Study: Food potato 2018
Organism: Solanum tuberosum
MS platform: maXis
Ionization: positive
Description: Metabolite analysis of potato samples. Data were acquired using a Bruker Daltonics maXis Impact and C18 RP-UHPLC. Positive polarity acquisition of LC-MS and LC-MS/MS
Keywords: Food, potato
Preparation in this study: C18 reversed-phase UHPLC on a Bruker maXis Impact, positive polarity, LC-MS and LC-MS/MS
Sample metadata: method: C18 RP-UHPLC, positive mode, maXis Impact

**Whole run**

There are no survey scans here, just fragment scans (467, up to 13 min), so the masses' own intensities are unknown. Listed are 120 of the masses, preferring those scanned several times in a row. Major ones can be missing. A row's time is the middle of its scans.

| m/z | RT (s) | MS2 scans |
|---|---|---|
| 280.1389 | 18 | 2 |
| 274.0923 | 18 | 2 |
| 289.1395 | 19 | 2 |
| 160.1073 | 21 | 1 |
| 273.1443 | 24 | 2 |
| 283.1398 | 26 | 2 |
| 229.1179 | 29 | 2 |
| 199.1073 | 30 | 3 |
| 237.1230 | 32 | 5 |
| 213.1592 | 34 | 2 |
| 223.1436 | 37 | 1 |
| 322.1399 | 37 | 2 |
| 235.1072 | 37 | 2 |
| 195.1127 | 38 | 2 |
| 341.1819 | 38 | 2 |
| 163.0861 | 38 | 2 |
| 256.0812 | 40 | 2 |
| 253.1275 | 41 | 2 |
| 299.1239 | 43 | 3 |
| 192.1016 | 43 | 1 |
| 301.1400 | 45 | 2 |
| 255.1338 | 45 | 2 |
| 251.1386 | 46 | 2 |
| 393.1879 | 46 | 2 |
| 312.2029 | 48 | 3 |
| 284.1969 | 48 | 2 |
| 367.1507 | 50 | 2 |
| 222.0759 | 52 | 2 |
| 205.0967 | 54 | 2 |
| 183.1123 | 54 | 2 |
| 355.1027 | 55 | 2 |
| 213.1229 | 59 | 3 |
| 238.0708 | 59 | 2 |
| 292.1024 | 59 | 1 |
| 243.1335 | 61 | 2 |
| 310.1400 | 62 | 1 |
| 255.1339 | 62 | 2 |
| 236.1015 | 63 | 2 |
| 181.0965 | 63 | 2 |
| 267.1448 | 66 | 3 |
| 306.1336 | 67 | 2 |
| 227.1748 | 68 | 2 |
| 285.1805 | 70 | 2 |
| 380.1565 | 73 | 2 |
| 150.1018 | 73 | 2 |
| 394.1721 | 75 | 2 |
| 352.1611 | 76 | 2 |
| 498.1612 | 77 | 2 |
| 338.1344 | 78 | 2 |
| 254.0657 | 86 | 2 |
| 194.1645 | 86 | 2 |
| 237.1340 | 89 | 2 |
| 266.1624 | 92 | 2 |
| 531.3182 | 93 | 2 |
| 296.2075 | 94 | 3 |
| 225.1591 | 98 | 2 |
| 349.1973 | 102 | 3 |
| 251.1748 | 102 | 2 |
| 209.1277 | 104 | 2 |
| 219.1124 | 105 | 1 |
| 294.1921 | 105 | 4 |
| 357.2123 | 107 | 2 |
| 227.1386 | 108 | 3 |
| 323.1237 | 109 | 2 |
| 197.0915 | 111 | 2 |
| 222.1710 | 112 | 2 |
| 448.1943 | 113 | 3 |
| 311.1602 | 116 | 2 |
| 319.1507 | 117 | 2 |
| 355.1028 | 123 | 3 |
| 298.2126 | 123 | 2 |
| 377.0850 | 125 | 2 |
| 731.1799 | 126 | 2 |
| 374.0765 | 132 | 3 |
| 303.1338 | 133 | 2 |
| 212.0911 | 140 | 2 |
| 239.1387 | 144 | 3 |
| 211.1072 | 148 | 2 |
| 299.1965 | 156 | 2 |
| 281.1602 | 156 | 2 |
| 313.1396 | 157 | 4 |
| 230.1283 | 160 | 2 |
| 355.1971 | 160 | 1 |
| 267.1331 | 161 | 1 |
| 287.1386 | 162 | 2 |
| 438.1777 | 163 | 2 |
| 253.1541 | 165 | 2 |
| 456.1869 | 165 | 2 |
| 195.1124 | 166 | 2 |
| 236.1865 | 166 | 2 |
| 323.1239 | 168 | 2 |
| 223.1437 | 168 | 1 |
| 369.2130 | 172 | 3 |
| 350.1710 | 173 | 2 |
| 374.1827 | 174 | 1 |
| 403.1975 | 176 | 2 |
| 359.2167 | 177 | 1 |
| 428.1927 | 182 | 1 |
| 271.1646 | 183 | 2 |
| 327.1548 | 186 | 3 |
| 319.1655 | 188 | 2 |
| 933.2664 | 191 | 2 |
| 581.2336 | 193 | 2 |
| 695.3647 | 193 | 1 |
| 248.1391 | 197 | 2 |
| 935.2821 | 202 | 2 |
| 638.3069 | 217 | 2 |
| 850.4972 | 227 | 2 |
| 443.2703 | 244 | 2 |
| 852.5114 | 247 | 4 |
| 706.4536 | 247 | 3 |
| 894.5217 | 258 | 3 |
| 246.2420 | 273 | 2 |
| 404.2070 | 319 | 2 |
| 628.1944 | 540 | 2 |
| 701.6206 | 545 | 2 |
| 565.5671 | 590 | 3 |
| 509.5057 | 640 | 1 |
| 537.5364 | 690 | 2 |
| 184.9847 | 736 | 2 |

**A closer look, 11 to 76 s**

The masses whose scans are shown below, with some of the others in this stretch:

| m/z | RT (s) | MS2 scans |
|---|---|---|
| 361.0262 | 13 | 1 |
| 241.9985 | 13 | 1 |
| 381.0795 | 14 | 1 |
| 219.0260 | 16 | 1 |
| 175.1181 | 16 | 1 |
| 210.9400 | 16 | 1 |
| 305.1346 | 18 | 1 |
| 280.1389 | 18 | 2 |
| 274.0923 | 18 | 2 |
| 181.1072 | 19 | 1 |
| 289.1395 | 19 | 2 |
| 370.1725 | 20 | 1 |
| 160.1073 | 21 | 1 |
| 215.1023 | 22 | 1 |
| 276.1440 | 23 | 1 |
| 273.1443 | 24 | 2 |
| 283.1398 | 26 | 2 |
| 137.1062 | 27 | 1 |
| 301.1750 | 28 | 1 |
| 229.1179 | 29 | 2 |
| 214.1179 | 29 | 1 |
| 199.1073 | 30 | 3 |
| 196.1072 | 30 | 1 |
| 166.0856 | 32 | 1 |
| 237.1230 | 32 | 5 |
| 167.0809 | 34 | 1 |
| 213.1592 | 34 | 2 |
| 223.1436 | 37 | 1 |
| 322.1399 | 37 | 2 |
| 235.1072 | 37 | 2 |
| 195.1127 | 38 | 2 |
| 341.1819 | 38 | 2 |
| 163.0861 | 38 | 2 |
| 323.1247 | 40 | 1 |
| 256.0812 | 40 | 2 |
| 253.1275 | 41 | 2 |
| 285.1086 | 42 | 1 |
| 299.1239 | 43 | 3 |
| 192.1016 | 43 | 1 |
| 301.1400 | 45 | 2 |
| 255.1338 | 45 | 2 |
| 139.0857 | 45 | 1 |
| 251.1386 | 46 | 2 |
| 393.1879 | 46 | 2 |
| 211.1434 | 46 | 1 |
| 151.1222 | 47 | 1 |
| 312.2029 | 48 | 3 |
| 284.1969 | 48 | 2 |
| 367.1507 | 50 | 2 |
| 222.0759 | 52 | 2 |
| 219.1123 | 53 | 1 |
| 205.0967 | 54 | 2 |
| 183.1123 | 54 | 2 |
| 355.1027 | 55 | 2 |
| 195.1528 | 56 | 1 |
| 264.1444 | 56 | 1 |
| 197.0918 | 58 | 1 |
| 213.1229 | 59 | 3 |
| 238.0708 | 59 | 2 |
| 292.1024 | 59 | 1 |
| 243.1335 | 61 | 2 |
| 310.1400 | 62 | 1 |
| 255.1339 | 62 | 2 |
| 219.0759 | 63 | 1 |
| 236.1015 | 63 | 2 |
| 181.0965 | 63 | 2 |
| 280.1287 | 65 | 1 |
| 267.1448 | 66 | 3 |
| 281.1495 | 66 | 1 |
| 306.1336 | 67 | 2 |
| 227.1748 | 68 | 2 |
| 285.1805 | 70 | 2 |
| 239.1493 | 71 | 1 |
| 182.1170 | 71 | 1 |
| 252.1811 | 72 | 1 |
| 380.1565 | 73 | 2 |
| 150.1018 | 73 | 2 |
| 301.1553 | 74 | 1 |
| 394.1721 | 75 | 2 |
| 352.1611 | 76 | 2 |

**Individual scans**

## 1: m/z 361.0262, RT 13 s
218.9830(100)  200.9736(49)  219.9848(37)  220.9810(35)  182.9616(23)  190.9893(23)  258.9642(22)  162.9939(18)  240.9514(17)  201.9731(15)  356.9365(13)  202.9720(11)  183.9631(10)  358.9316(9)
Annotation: Reads as inorganic or metal-containing ion.

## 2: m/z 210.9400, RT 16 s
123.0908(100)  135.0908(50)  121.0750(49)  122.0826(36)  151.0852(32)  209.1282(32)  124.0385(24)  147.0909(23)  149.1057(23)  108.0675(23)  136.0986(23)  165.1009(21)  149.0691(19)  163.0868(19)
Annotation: Formula: undetermined. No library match.

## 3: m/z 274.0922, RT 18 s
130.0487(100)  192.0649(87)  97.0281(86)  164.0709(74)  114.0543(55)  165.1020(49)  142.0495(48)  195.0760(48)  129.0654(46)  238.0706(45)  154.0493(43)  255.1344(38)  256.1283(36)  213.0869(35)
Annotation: Tentative composition C11H16NO7+. This scan alone may not settle the call.
Annotated peaks: 238.0706: C11H12NO5+; 192.0649: C10H10NO3+; 164.0709: C9H10NO2+; 154.0493: C7H8NO3+; 142.0495: C6H8NO3+; 130.0487: C5H8NO3+; 114.0543: C5H8NO2+; 97.0281: C5H5O2+

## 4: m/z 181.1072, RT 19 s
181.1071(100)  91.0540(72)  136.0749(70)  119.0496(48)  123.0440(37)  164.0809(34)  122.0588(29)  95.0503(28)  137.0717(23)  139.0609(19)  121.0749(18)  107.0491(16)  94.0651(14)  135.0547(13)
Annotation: Tentative composition C8H13N4O+.

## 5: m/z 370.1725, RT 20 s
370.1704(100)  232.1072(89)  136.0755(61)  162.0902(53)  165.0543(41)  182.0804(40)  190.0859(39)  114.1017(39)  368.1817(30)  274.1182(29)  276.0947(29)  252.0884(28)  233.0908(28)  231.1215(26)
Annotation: Small ions: 136.0755 C8H10NO+. Formula candidates: C18H25N3NaO4+ 0.09. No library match.

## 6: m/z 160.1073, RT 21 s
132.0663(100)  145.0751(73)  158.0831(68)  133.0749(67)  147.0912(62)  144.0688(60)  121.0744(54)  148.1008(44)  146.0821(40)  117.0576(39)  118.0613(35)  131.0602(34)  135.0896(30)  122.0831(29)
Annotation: Formula: undetermined. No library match.

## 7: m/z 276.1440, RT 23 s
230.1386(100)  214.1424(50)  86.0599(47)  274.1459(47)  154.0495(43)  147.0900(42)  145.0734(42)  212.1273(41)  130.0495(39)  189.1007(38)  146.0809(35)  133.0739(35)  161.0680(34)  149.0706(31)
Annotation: Tentative composition C12H22NO6+.
Annotated peaks: 230.1386: C11H20NO4+; 214.1424: C11H20NO3+; 212.1273: C11H18NO3+; 146.0809: C6H12NO3+; 130.0495: C5H8NO3+; 86.0599: C4H8NO+

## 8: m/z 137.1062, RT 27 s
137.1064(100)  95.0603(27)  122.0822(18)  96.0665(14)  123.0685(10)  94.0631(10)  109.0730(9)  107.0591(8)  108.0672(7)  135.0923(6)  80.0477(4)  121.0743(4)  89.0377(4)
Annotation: Likely formula C8H12N2 ([M+H]+, ion C8H13N2+).
Annotated peaks: 137.1064: C8H13N2+ precursor; 122.0822: C7H10N2+•; 121.0743: C7H9N2+; 108.0672: C6H8N2+•; 107.0591: C6H7N2+; 95.0603: C5H7N2+

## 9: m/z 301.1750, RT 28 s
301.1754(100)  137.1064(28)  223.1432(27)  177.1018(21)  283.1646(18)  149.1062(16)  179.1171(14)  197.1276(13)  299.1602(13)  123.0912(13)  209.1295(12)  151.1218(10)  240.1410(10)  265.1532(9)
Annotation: Mass differences fit 2 H2O to 265.1532. Formula candidates: C14H25N2O5+ 0.87. Top candidate: [M+H]+ of C14H24N2O5. Under C14H25N2O5+: peaks explained: 283.1646 C14H23N2O4+, 265.1532 C14H21N2O3+, 223.1432 C12H19N2O2+, 197.1276 C10H17N2O2+, 179.1171 C10H15N2O+, 151.1218 C9H15N2+, 149.1062 C9H13N2+, 137.1064 C8H13N2+, 123.0912 C7H11N2+. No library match.

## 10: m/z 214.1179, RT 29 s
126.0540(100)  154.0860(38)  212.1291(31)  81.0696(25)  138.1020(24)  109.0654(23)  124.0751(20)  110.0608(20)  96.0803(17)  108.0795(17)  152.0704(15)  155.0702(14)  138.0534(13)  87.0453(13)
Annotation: Tentative composition C9H16N3O3+.
Annotated peaks: 155.0702: C8H11O3+; 154.0860: C8H12NO2+; 152.0704: C8H10NO2+; 138.1020: C7H12N3+; 138.0534: C7H8NO2+; 126.0540: C6H8NO2+; 124.0751: C7H10NO+; 108.0795: C7H10N+; 96.0803: C6H10N+; 81.0696: C6H9+

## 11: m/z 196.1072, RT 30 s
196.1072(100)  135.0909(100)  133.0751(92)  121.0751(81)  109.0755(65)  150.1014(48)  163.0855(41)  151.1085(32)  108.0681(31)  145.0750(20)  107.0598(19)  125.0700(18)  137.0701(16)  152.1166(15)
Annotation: Tentative composition C9H14N3O2+. This spectrum alone may not be enough to confirm it.
Annotated peaks: 196.1072: C9H14N3O2+ precursor; 152.1166: C8H14N3+; 151.1085: C8H13N3+•; 150.1014: C8H12N3+; 137.0701: C7H9N2O+; 135.0909: C8H11N2+; 133.0751: C8H9N2+; 125.0700: C6H9N2O+; 121.0751: C7H9N2+; 109.0755: C6H9N2+; 108.0681: C6H8N2+•; 107.0598: C6H7N2+

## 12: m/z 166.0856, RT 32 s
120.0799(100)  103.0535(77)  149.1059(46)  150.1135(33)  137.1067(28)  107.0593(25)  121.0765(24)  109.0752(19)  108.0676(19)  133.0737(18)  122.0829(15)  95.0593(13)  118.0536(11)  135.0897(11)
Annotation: Likely formula C9H11NO2 ([M+H]+, ion C9H12NO2+). Some main peaks are unassigned, so the spectrum may be mixed.

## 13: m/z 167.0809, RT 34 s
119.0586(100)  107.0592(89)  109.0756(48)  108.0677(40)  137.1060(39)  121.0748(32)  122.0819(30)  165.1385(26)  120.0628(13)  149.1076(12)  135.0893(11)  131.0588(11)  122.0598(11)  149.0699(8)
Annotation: Likely formula C8H10N2O2 ([M+H]+, ion C8H11N2O2+).
Possible structures for C8H10N2O2 [M+H]+ (probability): 0.25 [(7S)-7,8-dihydro-5H-pyrano[3,4-b]pyrazin-7-yl]methanol, OCC1Cc2nccnc2CO1; 0.21 5,7,8,9-tetrahydrooxepino[3,4-b]pyrazin-8-ol, OC1COCc2nccnc2C1; 0.54 none of these
Annotated peaks: 149.0699: C8H9N2O+; 131.0588: C8H7N2+; 122.0598: C7H8NO+; 121.0748: C7H9N2+; 119.0586: C7H7N2+; 109.0756: C6H9N2+; 108.0677: C6H8N2+•; 107.0592: C6H7N2+

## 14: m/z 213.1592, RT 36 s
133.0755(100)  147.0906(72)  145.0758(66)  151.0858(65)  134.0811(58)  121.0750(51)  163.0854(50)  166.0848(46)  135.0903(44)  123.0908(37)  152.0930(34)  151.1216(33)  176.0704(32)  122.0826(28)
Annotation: Likely formula C11H20N2O2 ([M+H]+, ion C11H21N2O2+).

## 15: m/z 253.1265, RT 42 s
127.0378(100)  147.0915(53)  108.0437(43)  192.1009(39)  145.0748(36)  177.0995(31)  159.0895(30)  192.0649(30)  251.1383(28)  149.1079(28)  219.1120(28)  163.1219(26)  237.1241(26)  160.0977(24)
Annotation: Small ions: 145.0748 C9H9N2+. Formula: undetermined. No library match.

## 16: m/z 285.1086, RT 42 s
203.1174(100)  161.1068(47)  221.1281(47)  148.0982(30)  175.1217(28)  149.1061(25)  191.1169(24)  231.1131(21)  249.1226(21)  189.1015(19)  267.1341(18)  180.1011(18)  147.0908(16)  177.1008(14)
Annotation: Small ions: 149.1061 C9H13N2+. Formula candidates: C12H17N2O6+ 0.27. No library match.

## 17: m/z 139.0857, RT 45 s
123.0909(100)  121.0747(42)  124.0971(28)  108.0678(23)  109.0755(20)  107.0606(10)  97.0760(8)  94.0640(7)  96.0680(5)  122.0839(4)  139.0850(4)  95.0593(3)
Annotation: Tentative composition C7H11N2O+.

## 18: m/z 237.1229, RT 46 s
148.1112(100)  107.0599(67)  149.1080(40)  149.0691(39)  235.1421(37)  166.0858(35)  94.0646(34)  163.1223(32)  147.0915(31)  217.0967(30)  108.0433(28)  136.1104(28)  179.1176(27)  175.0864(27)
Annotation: Likely formula C12H16N2O3 ([M+H]+, ion C12H17N2O3+).
Annotated peaks: 179.1176: C10H15N2O+; 175.0864: C10H11N2O+; 166.0858: C9H12NO2+; 163.1223: C10H15N2+; 149.0691: C8H9N2O+; 148.1112: C10H14N+; 136.1104: C9H14N+; 108.0433: C6H6NO+; 107.0599: C6H7N2+; 94.0646: C6H8N+

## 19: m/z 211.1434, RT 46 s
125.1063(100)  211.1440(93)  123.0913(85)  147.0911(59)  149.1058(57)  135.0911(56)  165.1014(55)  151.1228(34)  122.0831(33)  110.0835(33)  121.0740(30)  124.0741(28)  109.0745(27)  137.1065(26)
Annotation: Likely formula C11H18N2O2 ([M+H]+, ion C11H19N2O2+).
Annotated peaks: 211.1440: C11H19N2O2+ precursor; 165.1014: C9H13N2O+; 151.1228: C9H15N2+; 149.1058: C9H13N2+; 137.1065: C8H13N2+; 135.0911: C8H11N2+; 125.1063: C7H13N2+; 124.0741: C7H10NO+; 123.0913: C7H11N2+; 122.0831: C7H10N2+•; 109.0745: C6H9N2+

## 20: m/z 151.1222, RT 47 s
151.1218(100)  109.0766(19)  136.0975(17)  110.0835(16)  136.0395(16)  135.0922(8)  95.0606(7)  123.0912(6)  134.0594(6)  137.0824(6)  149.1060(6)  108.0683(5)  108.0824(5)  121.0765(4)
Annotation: Tentative composition C9H15N2+. This scan alone may not settle the call.

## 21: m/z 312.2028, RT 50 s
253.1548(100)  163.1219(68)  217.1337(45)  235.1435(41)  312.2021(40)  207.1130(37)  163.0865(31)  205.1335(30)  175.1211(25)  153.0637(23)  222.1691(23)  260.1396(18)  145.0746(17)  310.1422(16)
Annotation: Formula candidates: C14H26N5O3+ 0.86. Top candidate: [M+H]+ of C14H25N5O3. Under C14H26N5O3+: fragments: 253.1548 C13H21N2O3+, 235.1435 C13H19N2O2+, 222.1691 C11H20N5+, 217.1337 C13H17N2O+, 207.1130 C11H15N2O2+, 205.1335 C12H17N2O+, 175.1211 C11H15N2+, 163.1219 C10H15N2+, 163.0865 C9H11N2O+, 145.0746 C9H9N2+. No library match.

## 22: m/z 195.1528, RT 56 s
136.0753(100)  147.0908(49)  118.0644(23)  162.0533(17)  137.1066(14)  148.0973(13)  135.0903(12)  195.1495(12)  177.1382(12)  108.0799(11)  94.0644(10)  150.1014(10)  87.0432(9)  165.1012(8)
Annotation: Formula: undetermined. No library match.

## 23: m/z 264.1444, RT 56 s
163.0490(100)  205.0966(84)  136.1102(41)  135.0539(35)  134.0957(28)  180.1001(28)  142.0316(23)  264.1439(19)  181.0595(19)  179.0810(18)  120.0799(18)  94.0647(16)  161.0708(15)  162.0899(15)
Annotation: Tentative composition C12H18N5O2+.
Annotated peaks: 264.1439: C12H18N5O2+ precursor; 205.0966: C11H13N2O2+; 181.0595: C6H7N5O2+•; 180.1001: C10H14NO2+; 179.0810: C9H11N2O2+; 163.0490: C8H7N2O2+; 162.0899: C10H12NO+; 161.0708: C9H9N2O+; 136.1102: C9H14N+; 135.0539: C7H7N2O+; 134.0957: C9H12N+; 120.0799: C8H10N+; 94.0647: C6H8N+

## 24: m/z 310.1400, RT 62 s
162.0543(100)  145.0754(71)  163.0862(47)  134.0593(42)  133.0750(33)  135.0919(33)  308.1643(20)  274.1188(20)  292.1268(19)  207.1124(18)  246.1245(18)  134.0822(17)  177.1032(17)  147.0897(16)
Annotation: Tentative composition C14H20N3O5+.
Annotated peaks: 292.1268: C14H18N3O4+; 274.1188: C14H16N3O3+; 207.1124: C11H15N2O2+; 163.0862: C9H11N2O+; 162.0543: C9H8NO2+; 145.0754: C9H9N2+; 135.0919: C8H11N2+; 134.0822: C8H10N2+•; 134.0593: C8H8NO+; 133.0750: C8H9N2+

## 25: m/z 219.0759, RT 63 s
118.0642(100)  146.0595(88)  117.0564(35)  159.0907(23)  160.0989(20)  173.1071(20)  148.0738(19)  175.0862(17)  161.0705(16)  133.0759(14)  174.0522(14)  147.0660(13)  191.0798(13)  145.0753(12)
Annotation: Likely formula C11H10N2O3 ([M+H]+, ion C11H11N2O3+).
Annotated peaks: 191.0798: C10H11N2O2+; 175.0862: C10H11N2O+; 161.0705: C9H9N2O+; 148.0738: C9H10NO+; 147.0660: C9H9NO+•; 146.0595: C9H8NO+; 145.0753: C9H9N2+; 133.0759: C8H9N2+; 118.0642: C8H8N+; 117.0564: C8H7N+•

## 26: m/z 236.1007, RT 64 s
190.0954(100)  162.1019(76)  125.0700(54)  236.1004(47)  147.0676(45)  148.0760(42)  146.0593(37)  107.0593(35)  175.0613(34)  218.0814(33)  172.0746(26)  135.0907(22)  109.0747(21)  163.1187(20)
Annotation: Comes out with scan 25, and the two masses fit one molecule, C11H10N2O3, as [M+H]+ there and [M+NH4]+ here. From this scan alone: Mass differences fit CH2O2 to 190.0954. Small ions: 135.0907 C8H11N2+, 107.0593 C6H7N2+. Formula: undetermined. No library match.

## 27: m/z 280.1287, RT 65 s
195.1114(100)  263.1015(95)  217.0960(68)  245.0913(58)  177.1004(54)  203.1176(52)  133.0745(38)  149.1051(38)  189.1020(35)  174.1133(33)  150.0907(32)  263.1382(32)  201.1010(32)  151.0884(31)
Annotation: Tentative composition C13H18N3O4+.
Annotated peaks: 263.1015: C13H15N2O4+; 245.0913: C13H13N2O3+; 217.0960: C12H13N2O2+; 203.1176: C12H15N2O+; 201.1010: C12H13N2O+; 195.1114: C10H15N2O2+; 189.1020: C11H13N2O+; 177.1004: C10H13N2O+; 174.1133: C11H14N2+•; 150.0907: C9H12NO+; 133.0745: C8H9N2+

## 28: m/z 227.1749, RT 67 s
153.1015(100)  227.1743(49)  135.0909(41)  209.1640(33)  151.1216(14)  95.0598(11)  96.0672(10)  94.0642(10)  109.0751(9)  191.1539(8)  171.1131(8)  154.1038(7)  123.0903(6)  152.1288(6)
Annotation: The ion is C12H23N2O2+. Likely class: Azoles.
Annotated peaks: 227.1743: C12H23N2O2+ precursor; 209.1640: C12H21N2O+; 191.1539: C12H19N2+; 171.1131: C8H15N2O2+; 153.1015: C8H13N2O+; 151.1216: C9H15N2+; 123.0903: C7H11N2+; 109.0751: C6H9N2+; 95.0598: C5H7N2+; 94.0642: C6H8N+

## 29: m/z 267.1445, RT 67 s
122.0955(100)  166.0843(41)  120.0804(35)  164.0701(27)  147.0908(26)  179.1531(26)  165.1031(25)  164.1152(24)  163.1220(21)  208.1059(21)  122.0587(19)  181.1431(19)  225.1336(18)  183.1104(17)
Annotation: Likely formula C12H18N4O3 ([M+H]+, ion C12H19N4O3+).
Annotated peaks: 225.1336: C10H17N4O2+; 208.1059: C10H14N3O2+; 181.1431: C9H17N4+; 179.1531: C11H19N2+; 164.0701: C9H10NO2+; 163.1220: C10H15N2+; 122.0955: C8H12N+; 122.0587: C7H8NO+; 120.0804: C8H10N+

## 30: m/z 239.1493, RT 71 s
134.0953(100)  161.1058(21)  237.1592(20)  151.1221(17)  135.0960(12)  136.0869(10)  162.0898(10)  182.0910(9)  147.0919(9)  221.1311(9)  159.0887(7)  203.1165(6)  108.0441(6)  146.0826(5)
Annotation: Tentative composition C11H19N4O2+. This spectrum alone may not be enough to confirm it.
Annotated peaks: 182.0910: C8H12N3O2+; 162.0898: C10H12NO+; 161.1058: C10H13N2+; 151.1221: C9H15N2+; 136.0869: C7H10N3+; 134.0953: C9H12N+; 108.0441: C6H6NO+

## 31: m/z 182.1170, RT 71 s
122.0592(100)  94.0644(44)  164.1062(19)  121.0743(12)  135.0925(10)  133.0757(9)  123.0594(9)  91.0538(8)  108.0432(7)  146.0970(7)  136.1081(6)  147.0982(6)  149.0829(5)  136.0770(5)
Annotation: Likely formula C10H15NO2 ([M+H]+, ion C10H16NO2+).
Annotated peaks: 164.1062: C10H14NO+; 122.0592: C7H8NO+; 108.0432: C6H6NO+; 94.0644: C6H8N+; 91.0538: C7H7+

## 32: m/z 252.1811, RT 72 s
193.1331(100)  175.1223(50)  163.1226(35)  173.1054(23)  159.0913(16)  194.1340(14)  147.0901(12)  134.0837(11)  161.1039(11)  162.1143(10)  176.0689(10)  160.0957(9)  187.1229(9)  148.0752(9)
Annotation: Likely formula C12H21N5O ([M+H]+, ion C12H22N5O+).
Annotated peaks: 193.1331: C11H17N2O+; 175.1223: C11H15N2+; 173.1054: C11H13N2+; 163.1226: C10H15N2+; 162.1143: C10H14N2+•; 159.0913: C10H11N2+; 148.0752: C9H10NO+; 134.0837: C8H10N2+•

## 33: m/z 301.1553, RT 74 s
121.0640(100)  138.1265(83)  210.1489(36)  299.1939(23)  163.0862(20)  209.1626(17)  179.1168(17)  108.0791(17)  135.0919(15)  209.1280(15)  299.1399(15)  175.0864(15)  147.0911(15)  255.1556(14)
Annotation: Small ions: 138.1265 C9H16N+. Formula candidates: C17H21N2O3+ 0.48. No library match.

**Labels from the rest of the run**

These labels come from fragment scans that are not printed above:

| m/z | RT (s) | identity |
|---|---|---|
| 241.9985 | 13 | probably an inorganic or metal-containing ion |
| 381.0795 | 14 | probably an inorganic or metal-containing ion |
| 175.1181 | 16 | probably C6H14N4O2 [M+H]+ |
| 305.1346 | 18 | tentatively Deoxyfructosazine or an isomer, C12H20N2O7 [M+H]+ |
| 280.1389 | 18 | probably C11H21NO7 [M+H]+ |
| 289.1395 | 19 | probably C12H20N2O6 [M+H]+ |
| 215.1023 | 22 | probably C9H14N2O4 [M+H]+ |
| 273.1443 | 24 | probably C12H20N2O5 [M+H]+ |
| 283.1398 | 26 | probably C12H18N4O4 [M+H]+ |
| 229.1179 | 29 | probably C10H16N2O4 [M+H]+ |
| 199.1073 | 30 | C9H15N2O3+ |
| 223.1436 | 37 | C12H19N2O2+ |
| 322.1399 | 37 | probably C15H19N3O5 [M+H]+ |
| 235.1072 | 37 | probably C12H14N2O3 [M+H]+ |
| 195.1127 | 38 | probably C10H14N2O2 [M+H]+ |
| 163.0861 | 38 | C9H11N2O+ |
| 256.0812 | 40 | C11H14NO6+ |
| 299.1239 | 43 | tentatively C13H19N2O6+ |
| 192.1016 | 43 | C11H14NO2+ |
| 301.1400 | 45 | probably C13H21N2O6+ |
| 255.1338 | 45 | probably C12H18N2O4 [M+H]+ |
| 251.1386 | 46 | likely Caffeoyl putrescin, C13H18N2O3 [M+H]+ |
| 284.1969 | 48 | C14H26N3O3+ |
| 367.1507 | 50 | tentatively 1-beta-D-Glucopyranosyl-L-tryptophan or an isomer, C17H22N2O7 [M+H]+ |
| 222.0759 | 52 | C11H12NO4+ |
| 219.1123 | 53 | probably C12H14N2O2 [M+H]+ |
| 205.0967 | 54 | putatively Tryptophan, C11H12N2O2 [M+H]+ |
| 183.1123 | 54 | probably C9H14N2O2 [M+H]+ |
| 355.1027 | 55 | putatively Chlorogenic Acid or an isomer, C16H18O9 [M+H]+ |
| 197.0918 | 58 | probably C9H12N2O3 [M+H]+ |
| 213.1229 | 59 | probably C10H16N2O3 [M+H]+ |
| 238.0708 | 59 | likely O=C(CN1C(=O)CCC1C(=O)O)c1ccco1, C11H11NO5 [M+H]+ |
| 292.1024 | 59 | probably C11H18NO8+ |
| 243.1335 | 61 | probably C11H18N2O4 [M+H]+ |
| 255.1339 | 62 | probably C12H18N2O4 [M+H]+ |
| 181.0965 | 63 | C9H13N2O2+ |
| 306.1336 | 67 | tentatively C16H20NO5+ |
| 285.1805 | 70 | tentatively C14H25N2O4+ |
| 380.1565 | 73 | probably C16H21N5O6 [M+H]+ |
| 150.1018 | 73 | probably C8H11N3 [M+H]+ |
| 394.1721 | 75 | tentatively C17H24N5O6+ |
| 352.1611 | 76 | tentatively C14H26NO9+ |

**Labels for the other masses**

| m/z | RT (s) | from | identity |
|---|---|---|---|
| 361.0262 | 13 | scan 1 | probably an inorganic or metal-containing ion |
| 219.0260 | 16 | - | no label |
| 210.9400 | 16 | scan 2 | no label |
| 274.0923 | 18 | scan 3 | tentatively C11H16NO7+ |
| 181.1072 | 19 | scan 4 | tentatively C8H13N4O+ |
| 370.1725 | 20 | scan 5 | no label |
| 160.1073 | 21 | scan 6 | no label |
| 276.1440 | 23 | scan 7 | tentatively C12H22NO6+ |
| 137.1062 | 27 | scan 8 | probably C8H12N2 [M+H]+ |
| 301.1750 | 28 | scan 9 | no label |
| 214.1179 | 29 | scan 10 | tentatively C9H16N3O3+ |
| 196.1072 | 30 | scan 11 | tentatively C9H14N3O2+ |
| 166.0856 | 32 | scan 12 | probably C9H11NO2 [M+H]+ (the spectrum may be mixed) |
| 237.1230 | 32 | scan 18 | probably C12H16N2O3 [M+H]+ |
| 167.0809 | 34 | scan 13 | probably C8H10N2O2 [M+H]+ |
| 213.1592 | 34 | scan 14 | probably C11H20N2O2 [M+H]+ |
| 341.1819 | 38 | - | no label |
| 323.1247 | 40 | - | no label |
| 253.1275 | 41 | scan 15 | no label |
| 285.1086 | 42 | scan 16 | no label |
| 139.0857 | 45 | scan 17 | tentatively C7H11N2O+ |
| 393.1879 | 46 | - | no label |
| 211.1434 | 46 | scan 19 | probably C11H18N2O2 [M+H]+ |
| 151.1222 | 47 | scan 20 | tentatively C9H15N2+ |
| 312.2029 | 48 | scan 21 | no label |
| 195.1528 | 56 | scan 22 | no label |
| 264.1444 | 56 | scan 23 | tentatively C12H18N5O2+ |
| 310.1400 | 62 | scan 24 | tentatively C14H20N3O5+ |
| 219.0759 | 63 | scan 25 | probably C11H10N2O3 [M+H]+ |
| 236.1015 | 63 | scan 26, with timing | probably [M+NH4]+ of the molecule that gives 219.0759 (C11H10N2O3) |
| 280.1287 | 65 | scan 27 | tentatively C13H18N3O4+ |
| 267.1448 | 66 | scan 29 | probably C12H18N4O3 [M+H]+ |
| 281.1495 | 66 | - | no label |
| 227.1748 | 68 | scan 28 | C12H23N2O2+ |
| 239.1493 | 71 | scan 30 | tentatively C11H19N4O2+ |
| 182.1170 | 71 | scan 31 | probably C10H15NO2 [M+H]+ |
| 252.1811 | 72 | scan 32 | probably C12H21N5O [M+H]+ |
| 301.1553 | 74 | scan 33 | no label |

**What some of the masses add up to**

- At 63 s, 2 masses probably come from one molecule, C11H10N2O3: 219.0759 [M+H]+ and 236.1015 [M+NH4]+.